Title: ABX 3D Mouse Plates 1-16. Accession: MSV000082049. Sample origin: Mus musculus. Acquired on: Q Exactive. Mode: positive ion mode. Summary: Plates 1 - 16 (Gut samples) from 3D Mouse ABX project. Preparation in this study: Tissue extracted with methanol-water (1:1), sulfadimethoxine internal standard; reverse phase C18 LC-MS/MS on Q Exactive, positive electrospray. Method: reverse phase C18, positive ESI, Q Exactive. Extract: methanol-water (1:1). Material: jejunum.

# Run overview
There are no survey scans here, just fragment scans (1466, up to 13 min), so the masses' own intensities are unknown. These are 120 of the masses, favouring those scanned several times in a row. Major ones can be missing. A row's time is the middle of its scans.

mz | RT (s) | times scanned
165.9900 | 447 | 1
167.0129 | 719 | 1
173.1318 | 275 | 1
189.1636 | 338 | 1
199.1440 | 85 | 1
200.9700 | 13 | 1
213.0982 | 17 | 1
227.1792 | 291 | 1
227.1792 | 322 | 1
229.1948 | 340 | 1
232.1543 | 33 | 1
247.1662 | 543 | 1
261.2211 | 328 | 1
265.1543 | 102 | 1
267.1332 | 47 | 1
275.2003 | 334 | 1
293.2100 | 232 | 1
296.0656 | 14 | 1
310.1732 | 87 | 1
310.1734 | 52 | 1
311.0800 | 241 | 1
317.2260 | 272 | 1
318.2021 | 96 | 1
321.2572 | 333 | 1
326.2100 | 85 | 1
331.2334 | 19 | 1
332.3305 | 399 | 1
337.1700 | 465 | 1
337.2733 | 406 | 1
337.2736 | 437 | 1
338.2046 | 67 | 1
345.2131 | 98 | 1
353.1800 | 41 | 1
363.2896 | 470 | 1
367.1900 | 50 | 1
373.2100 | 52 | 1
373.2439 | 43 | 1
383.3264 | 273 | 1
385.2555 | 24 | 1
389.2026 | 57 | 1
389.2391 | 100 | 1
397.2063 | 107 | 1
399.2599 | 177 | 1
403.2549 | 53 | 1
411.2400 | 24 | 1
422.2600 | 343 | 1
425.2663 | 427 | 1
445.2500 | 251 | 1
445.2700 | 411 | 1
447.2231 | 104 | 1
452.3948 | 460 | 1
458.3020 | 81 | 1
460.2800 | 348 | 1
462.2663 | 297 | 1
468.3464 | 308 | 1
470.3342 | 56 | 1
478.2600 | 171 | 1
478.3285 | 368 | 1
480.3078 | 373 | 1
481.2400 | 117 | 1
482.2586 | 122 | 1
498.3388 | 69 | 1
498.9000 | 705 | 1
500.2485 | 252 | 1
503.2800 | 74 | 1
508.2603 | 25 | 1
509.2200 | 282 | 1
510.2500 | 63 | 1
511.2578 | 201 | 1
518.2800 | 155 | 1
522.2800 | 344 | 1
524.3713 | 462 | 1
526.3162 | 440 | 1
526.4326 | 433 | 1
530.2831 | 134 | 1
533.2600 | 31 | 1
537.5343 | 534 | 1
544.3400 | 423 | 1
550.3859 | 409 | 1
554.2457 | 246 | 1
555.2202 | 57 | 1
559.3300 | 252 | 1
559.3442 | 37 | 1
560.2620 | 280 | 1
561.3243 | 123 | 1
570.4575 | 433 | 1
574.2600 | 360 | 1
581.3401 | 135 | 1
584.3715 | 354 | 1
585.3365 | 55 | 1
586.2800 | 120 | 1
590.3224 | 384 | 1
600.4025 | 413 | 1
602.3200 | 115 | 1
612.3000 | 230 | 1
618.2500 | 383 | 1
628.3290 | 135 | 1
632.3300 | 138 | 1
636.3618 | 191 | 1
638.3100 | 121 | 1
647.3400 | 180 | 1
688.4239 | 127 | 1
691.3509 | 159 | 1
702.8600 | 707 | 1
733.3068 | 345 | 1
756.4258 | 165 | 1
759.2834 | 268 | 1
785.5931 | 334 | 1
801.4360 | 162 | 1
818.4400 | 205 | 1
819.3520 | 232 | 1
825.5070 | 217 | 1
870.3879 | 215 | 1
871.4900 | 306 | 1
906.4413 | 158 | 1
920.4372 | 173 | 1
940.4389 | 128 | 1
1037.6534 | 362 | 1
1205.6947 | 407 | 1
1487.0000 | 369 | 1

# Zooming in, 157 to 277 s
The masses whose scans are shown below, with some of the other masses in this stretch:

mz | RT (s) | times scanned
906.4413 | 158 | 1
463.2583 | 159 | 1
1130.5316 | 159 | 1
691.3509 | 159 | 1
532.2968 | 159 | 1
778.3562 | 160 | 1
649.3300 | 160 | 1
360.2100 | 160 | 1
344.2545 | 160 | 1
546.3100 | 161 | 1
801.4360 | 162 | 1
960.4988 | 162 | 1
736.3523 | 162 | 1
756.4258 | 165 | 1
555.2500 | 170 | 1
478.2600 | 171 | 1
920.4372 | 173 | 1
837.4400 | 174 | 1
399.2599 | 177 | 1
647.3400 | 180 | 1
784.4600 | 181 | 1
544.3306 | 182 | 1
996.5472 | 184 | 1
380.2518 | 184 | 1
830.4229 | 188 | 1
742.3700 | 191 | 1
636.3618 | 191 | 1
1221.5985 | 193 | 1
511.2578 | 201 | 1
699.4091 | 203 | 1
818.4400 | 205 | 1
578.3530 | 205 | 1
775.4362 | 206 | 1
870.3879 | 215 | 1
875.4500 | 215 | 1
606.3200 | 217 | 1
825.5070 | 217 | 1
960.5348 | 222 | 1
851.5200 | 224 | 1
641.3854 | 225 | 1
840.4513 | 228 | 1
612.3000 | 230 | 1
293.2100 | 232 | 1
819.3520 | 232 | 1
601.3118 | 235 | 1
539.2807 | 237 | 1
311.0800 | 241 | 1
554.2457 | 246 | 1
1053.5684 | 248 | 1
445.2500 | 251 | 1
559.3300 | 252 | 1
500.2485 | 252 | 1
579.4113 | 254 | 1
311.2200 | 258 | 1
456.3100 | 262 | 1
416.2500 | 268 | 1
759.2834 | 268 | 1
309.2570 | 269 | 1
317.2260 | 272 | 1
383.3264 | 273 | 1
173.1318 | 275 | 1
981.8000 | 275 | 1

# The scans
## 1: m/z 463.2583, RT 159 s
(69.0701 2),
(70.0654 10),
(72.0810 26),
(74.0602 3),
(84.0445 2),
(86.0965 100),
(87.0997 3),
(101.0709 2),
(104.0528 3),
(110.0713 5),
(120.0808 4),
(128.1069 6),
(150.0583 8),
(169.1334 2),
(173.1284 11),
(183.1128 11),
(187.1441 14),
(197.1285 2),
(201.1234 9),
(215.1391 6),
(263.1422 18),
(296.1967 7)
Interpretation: Ion C20H39N4O6S+, likely [M+H]+ of C20H38N4O6S; structure open. Confidence 0.80.
Peak formulas, by exact mass: 296.1967 = C15H26N3O3+ loss of C5H13NO3S; 263.1422 = C11H23N2O3S+; 215.1391 = C10H19N2O3+; 201.1234 = C9H17N2O3+; 187.1441 = C9H19N2O2+; 183.1128 = C9H15N2O2+; 173.1284 = C8H17N2O2+; 150.0583 = C5H12NO2S+; 128.1069 = C7H14NO+; 110.0713 = C5H8N3+; 86.0965 = C5H12N+; 72.0810 = C4H10N+; 70.0654 = C4H8N+

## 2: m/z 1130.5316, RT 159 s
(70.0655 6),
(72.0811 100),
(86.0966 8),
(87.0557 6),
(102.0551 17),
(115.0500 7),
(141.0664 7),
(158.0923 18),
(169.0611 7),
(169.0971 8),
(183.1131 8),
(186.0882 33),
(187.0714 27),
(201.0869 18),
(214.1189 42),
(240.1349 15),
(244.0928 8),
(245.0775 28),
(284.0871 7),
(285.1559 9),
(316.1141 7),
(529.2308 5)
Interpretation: By mass alone: 169.0971 C8H13N2O2+, 169.0611 C7H9N2O3+, 158.0923 C6H12N3O2+, 141.0664 C6H9N2O2+, 115.0500 C4H7N2O2+, 102.0551 C4H8NO2+, 87.0557 C3H7N2O+, 86.0966 C5H12N+, 72.0811 C4H10N+, 70.0655 C4H8N+.

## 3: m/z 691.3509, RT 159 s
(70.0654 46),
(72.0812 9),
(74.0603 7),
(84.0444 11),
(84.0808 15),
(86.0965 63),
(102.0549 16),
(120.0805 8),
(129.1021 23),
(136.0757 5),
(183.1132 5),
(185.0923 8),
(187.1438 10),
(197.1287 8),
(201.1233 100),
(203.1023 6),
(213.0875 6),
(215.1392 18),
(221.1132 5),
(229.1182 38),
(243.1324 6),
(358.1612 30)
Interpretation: Ion C29H51N6O13+, likely [M+H]+ of C29H50N6O13; structure open. Confidence 0.82.
Peak formulas, by exact mass: 358.1612 = C15H24N3O7+; 229.1182 = C10H17N2O4+; 221.1132 = C8H17N2O5+; 215.1392 = C10H19N2O3+; 203.1023 = C8H15N2O4+; 201.1233 = C9H17N2O3+; 197.1287 = C10H17N2O2+; 187.1438 = C9H19N2O2+; 185.0923 = C8H13N2O3+; 183.1132 = C9H15N2O2+; 136.0757 = C8H10NO+; 120.0805 = C8H10N+; 102.0549 = C4H8NO2+; 86.0965 = C5H12N+; 84.0808 = C5H10N+; 84.0444 = C4H6NO+; 74.0603 = C3H8NO+; 72.0812 = C4H10N+; 70.0654 = C4H8N+

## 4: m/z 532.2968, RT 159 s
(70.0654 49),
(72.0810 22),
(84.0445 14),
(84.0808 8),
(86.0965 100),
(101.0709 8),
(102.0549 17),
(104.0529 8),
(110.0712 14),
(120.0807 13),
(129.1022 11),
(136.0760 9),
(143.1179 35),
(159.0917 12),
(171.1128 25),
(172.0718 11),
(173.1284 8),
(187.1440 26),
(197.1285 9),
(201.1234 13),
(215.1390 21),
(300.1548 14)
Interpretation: Best ion formula, uncertain: C23H42N5O9+. Confidence 0.61.
Peak formulas, by exact mass: 300.1548 = C13H22N3O5+; 215.1390 = C10H19N2O3+; 201.1234 = C9H17N2O3+; 197.1285 = C10H17N2O2+; 187.1440 = C9H19N2O2+; 173.1284 = C8H17N2O2+; 172.0718 = C6H10N3O3+; 171.1128 = C8H15N2O2+; 159.0917 = C10H11N2+; 143.1179 = C7H15N2O+; 136.0760 = C8H10NO+; 120.0807 = C8H10N+; 110.0712 = C5H8N3+; 102.0549 = C4H8NO2+; 101.0709 = C4H9N2O+; 86.0965 = C5H12N+; 84.0808 = C5H10N+; 84.0445 = C4H6NO+; 72.0810 = C4H10N+; 70.0654 = C4H8N+

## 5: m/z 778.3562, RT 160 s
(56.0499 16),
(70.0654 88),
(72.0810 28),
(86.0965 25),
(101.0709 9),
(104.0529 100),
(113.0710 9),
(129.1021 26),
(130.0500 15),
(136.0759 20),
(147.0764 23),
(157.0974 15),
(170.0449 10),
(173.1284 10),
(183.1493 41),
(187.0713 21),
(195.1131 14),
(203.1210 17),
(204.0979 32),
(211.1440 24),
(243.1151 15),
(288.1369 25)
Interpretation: By mass alone: 173.1284 C8H17N2O2+, 157.0974 C7H13N2O2+, 147.0764 C5H11N2O3+, 136.0759 C8H10NO+, 130.0500 C5H8NO3+, 113.0710 C5H9N2O+, 101.0709 C4H9N2O+, 86.0965 C5H12N+, 72.0810 C4H10N+, 70.0654 C4H8N+, 56.0499 C3H6N+. Possible markers: 136.0759 (tyrosine immonium), 86.0965 (leucine or isoleucine immonium), 70.0654 (proline immonium).

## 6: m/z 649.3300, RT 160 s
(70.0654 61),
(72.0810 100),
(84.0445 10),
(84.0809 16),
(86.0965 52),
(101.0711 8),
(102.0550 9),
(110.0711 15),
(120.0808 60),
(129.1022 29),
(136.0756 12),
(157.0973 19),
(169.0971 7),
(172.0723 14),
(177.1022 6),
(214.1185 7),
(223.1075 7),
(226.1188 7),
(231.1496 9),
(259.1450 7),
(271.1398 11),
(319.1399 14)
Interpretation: Ion C29H45N8O9+, likely [M+H]+ of C29H44N8O9; structure open. Confidence 0.84.
Peak formulas, by exact mass: 259.1450 = C15H19N2O2+; 231.1496 = C14H19N2O+; 226.1188 = C10H16N3O3+; 223.1075 = C11H15N2O3+; 214.1185 = C9H16N3O3+; 177.1022 = C10H13N2O+; 172.0723 = C6H10N3O3+; 169.0971 = C8H13N2O2+; 157.0973 = C7H13N2O2+; 136.0756 = C8H10NO+; 120.0808 = C8H10N+; 110.0711 = C5H8N3+; 102.0550 = C4H8NO2+; 101.0711 = C4H9N2O+; 86.0965 = C5H12N+; 84.0809 = C5H10N+; 84.0445 = C4H6NO+; 72.0810 = C4H10N+; 70.0654 = C4H8N+

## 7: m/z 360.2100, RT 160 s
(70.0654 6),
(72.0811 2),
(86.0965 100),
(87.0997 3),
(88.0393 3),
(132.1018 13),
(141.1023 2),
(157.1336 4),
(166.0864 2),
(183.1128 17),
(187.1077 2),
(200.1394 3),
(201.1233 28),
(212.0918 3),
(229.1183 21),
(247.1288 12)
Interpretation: By mass alone: 132.1018 C6H14NO2+, 86.0965 C5H12N+, 70.0654 C4H8N+. Possible markers: 86.0965 (leucine or isoleucine immonium).

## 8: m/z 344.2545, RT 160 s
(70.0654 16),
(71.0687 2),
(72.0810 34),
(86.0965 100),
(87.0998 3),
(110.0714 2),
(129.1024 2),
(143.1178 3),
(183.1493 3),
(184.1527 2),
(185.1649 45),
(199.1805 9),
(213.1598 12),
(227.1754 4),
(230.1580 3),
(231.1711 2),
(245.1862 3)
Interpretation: Ion C17H34N3O4+, likely [M+H]+ of C17H33N3O4; structure open. Confidence 0.98. Likely class: Polypeptides.
Peak formulas, by exact mass: 213.1598 = C11H21N2O2+ loss of C6H13NO2; 199.1805 = C11H23N2O+ loss of C6H11NO3; 185.1649 = C10H21N2O+ loss of C7H13NO3; 86.0965 = C5H12N+; 72.0810 = C4H10N+; 70.0654 = C4H8N+
Possible structures for C17H33N3O4 [M+H]+ (probability): Val-Ile-Ile, CCC(C)C(NC(=O)C(NC(=O)C(N)C(C)C)C(C)CC)C(=O)O 0.06; Val-Ile-Leu, CCC(C)C(NC(=O)C(N)C(C)C)C(=O)NC(CC(C)C)C(=O)O 0.04; Val-Leu-Ile, CCC(C)C(NC(=O)C(CC(C)C)NC(=O)C(N)C(C)C)C(=O)O 0.03; none of these 0.87

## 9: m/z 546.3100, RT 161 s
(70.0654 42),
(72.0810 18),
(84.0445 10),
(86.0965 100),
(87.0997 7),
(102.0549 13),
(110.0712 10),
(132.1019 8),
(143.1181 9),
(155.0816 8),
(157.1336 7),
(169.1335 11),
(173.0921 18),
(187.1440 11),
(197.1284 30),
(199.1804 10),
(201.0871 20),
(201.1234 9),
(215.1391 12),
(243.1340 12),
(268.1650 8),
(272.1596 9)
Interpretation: By mass alone: 173.0921 C7H13N2O3+, 169.1335 C9H17N2O+, 157.1336 C8H17N2O+, 155.0816 C7H11N2O2+, 143.1181 C7H15N2O+, 132.1019 C6H14NO2+, 110.0712 C5H8N3+, 102.0549 C4H8NO2+, 86.0965 C5H12N+, 84.0445 C4H6NO+, 72.0810 C4H10N+, 70.0654 C4H8N+. Possible markers: 86.0965 (leucine or isoleucine immonium), 70.0654 (proline immonium).

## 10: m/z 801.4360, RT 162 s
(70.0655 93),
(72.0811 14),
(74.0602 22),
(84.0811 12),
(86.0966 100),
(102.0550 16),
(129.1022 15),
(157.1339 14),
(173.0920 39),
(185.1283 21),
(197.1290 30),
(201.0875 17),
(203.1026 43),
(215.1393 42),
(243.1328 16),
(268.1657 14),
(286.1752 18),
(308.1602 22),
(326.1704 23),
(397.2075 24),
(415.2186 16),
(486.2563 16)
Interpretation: By mass alone: 173.0920 C7H13N2O3+, 157.1339 C8H17N2O+, 102.0550 C4H8NO2+, 86.0966 C5H12N+, 84.0811 C5H10N+, 74.0602 C3H8NO+, 72.0811 C4H10N+, 70.0655 C4H8N+. Possible markers: 86.0966 (leucine or isoleucine immonium), 70.0655 (proline immonium).

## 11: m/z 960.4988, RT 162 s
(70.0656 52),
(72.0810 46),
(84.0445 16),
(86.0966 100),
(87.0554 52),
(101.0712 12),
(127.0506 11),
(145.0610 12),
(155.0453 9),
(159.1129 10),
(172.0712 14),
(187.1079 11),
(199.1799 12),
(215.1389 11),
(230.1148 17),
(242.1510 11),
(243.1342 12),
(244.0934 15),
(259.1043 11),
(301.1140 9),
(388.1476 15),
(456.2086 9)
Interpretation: By mass alone: 172.0712 C6H10N3O3+, 159.1129 C7H15N2O2+, 155.0453 C6H7N2O3+, 145.0610 C5H9N2O3+, 127.0506 C5H7N2O2+, 101.0712 C4H9N2O+, 87.0554 C3H7N2O+, 86.0966 C5H12N+, 84.0445 C4H6NO+, 72.0810 C4H10N+, 70.0656 C4H8N+. Possible markers: 86.0966 (leucine or isoleucine immonium), 84.0445 (glutamate or glutamine fragment), 70.0656 (proline immonium).

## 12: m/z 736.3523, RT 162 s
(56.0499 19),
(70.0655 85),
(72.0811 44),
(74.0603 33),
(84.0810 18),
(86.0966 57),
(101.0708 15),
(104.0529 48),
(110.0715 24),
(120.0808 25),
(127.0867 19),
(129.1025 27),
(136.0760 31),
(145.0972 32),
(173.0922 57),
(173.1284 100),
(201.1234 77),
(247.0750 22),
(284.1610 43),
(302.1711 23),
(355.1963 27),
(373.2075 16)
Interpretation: Best ion formula, uncertain: C30H54N7O12S+. Confidence 0.57.
Peak formulas, by exact mass: 201.1234 = C9H17N2O3+; 173.1284 = C8H17N2O2+; 173.0922 = C7H13N2O3+; 145.0972 = C6H13N2O2+; 136.0760 = C8H10NO+; 127.0867 = C6H11N2O+; 120.0808 = C8H10N+; 110.0715 = C5H8N3+; 104.0529 = C4H10NS+; 101.0708 = C4H9N2O+; 86.0966 = C5H12N+; 84.0810 = C5H10N+; 74.0603 = C3H8NO+; 72.0811 = C4H10N+; 70.0655 = C4H8N+; 56.0499 = C3H6N+

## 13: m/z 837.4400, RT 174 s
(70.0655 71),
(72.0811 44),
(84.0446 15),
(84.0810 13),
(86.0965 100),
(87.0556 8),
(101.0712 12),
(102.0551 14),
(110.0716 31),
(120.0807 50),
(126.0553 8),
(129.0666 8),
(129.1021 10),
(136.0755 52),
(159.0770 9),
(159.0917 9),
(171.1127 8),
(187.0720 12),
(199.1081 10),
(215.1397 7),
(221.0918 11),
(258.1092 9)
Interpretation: By mass alone: 171.1127 C8H15N2O2+, 159.0917 C10H11N2+, 126.0553 C6H8NO2+, 120.0807 C8H10N+, 102.0551 C4H8NO2+, 101.0712 C4H9N2O+, 87.0556 C3H7N2O+, 86.0965 C5H12N+, 84.0810 C5H10N+, 84.0446 C4H6NO+, 72.0811 C4H10N+, 70.0655 C4H8N+. Possible markers: 120.0807 (phenylalanine immonium), 86.0965 (leucine or isoleucine immonium), 70.0655 (proline immonium).

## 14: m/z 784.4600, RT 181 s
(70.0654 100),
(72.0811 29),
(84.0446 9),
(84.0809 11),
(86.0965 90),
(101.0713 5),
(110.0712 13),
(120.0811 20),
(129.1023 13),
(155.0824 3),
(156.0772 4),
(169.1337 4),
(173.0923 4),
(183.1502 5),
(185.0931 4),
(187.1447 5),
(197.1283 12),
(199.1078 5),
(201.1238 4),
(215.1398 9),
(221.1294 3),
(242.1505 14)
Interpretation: By mass alone: 120.0811 C8H10N+, 110.0712 C5H8N3+, 101.0713 C4H9N2O+, 86.0965 C5H12N+, 84.0809 C5H10N+, 84.0446 C4H6NO+, 72.0811 C4H10N+, 70.0654 C4H8N+. Possible markers: 120.0811 (phenylalanine immonium), 86.0965 (leucine or isoleucine immonium), 70.0654 (proline immonium).

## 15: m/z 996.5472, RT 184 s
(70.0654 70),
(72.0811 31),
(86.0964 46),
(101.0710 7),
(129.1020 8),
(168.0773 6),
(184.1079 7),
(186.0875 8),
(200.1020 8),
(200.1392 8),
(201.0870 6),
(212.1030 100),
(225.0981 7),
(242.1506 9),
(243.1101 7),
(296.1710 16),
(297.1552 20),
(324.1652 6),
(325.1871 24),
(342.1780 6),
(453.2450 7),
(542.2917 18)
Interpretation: By mass alone: 101.0710 C4H9N2O+, 86.0964 C5H12N+, 72.0811 C4H10N+, 70.0654 C4H8N+. Possible markers: 86.0964 (leucine or isoleucine immonium), 70.0654 (proline immonium).

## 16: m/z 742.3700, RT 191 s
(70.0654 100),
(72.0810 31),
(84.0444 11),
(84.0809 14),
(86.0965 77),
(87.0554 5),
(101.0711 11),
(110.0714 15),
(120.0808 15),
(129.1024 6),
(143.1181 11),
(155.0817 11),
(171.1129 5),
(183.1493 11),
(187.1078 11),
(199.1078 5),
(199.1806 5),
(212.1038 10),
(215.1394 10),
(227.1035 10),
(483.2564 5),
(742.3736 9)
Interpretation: Best ion formula, uncertain: C34H53N7NaO10+. This ion alone may not settle the call. Confidence 0.63.
Peak formulas, by exact mass: 742.3736 = C34H53N7NaO10+ precursor; 215.1394 = C10H19N2O3+; 199.1806 = C11H23N2O+; 199.1078 = C9H15N2O3+; 187.1078 = C8H15N2O3+; 183.1493 = C10H19N2O+; 171.1129 = C8H15N2O2+; 155.0817 = C7H11N2O2+; 143.1181 = C7H15N2O+; 120.0808 = C8H10N+; 110.0714 = C5H8N3+; 101.0711 = C4H9N2O+; 87.0554 = C3H7N2O+; 86.0965 = C5H12N+; 84.0809 = C5H10N+; 84.0444 = C4H6NO+; 72.0810 = C4H10N+; 70.0654 = C4H8N+

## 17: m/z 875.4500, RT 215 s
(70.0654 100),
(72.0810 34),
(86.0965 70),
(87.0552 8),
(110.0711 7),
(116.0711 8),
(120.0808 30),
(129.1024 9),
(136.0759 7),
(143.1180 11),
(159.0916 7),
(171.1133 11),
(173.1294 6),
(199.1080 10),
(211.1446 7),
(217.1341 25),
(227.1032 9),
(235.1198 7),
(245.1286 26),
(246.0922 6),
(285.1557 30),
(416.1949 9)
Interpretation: By mass alone: 159.0916 C10H11N2+, 143.1180 C7H15N2O+, 136.0759 C8H10NO+, 120.0808 C8H10N+, 116.0711 C5H10NO2+, 110.0711 C5H8N3+, 87.0552 C3H7N2O+, 86.0965 C5H12N+, 72.0810 C4H10N+, 70.0654 C4H8N+. Possible markers: 120.0808 (phenylalanine immonium), 86.0965 (leucine or isoleucine immonium), 70.0654 (proline immonium).

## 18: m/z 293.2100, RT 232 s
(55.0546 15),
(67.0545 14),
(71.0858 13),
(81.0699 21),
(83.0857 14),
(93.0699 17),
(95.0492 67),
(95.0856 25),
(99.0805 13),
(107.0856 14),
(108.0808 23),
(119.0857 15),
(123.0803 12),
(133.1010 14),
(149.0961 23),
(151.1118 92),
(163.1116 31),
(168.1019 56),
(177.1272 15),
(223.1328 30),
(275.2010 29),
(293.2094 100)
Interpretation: By mass alone: 163.1116 C11H15O+, 151.1118 C10H15O+, 149.0961 C10H13O+, 133.1010 C10H13+, 123.0803 C8H11O+, 119.0857 C9H11+, 107.0856 C8H11+, 99.0805 C6H11O+, 95.0856 C7H11+, 95.0492 C6H7O+, 93.0699 C7H9+, 83.0857 C6H11+, 81.0699 C6H9+, 71.0858 C5H11+, 67.0545 C5H7+, 55.0546 C4H7+.

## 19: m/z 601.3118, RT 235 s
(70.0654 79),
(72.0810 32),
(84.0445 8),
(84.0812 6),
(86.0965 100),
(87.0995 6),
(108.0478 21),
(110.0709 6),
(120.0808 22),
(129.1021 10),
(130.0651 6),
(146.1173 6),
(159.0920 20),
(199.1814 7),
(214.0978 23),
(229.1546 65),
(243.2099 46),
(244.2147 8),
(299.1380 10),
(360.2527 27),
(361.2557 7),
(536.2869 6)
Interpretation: By mass alone: 159.0920 C10H11N2+, 130.0651 C9H8N+, 120.0808 C8H10N+, 110.0709 C5H8N3+, 86.0965 C5H12N+, 84.0812 C5H10N+, 84.0445 C4H6NO+, 72.0810 C4H10N+, 70.0654 C4H8N+. Possible markers: 159.0920 (tryptophan immonium), 120.0808 (phenylalanine immonium), 86.0965 (leucine or isoleucine immonium).

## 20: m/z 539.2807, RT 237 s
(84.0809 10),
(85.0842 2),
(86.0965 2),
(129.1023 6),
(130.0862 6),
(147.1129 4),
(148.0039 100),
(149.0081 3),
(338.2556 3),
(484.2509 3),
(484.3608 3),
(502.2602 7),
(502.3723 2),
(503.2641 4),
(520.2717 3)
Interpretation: By mass alone: 130.0862 C6H12NO2+, 84.0809 C5H10N+.

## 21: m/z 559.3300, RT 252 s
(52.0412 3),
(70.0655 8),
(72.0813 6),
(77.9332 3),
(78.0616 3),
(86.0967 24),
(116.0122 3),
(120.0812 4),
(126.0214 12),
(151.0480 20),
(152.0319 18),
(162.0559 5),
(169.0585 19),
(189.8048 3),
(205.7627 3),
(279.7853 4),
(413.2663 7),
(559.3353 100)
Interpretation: By mass alone: 120.0812 C8H10N+, 86.0967 C5H12N+, 72.0813 C4H10N+, 70.0655 C4H8N+. Possible markers: 120.0812 (phenylalanine immonium), 86.0967 (leucine or isoleucine immonium), 70.0655 (proline immonium).

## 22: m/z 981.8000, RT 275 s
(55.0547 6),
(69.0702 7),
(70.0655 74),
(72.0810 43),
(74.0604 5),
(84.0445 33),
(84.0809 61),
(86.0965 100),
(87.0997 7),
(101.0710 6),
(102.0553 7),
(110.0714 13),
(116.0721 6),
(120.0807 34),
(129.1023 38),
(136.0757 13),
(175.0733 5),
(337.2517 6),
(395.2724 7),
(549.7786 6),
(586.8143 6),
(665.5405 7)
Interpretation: By mass alone: 136.0757 C8H10NO+, 120.0807 C8H10N+, 110.0714 C5H8N3+, 102.0553 C4H8NO2+, 101.0710 C4H9N2O+, 86.0965 C5H12N+, 84.0809 C5H10N+, 84.0445 C4H6NO+, 74.0604 C3H8NO+, 72.0810 C4H10N+, 70.0655 C4H8N+, 69.0702 C5H9+, 55.0547 C4H7+. Possible markers: 120.0807 (phenylalanine immonium), 86.0965 (leucine or isoleucine immonium), 84.0809 (lysine or pipecolate immonium).

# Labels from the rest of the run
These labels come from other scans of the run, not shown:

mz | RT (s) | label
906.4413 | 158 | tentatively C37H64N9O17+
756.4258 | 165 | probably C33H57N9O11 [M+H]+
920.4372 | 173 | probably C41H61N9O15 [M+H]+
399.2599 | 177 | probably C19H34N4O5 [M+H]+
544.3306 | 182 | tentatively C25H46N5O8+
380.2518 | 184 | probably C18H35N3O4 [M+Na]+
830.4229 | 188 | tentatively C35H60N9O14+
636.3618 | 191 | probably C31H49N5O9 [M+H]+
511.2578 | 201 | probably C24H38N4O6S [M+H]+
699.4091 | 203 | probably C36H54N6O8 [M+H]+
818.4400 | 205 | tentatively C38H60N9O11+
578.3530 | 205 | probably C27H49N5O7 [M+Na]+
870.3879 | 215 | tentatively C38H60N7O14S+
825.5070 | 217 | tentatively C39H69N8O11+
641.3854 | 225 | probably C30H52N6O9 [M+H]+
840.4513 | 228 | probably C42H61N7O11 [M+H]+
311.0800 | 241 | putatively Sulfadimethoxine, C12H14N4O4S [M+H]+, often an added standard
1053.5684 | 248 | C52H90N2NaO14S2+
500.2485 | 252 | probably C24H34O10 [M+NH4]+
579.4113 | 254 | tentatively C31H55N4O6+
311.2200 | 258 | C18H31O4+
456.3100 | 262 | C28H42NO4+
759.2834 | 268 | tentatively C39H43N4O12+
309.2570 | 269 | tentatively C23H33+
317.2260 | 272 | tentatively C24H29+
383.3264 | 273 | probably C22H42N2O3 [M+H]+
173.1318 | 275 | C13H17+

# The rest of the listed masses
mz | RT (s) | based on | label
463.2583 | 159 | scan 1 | probably C20H38N4O6S [M+H]+
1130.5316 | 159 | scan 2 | unknown
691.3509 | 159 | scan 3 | probably C29H50N6O13 [M+H]+
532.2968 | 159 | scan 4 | tentatively C23H42N5O9+
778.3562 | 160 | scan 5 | unknown
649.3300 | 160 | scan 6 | probably C29H44N8O9 [M+H]+
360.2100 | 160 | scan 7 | unknown
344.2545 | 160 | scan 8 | probably C17H33N3O4 [M+H]+
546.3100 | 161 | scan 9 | unknown
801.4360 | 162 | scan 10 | unknown
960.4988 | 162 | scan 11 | unknown
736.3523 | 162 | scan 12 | tentatively C30H54N7O12S+
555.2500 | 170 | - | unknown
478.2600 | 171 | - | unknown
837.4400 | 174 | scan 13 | unknown
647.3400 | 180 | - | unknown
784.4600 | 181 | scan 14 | unknown
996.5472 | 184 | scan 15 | unknown
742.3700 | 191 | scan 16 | tentatively C34H53N7NaO10+
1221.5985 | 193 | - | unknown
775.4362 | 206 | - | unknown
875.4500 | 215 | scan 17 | unknown
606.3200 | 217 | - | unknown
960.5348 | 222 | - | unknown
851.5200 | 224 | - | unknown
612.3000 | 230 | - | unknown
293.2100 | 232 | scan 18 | unknown
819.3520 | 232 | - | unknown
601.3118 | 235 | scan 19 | unknown
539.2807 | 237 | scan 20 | unknown
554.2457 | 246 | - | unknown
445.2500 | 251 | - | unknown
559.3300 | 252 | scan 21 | unknown
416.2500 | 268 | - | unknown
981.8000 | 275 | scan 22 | unknown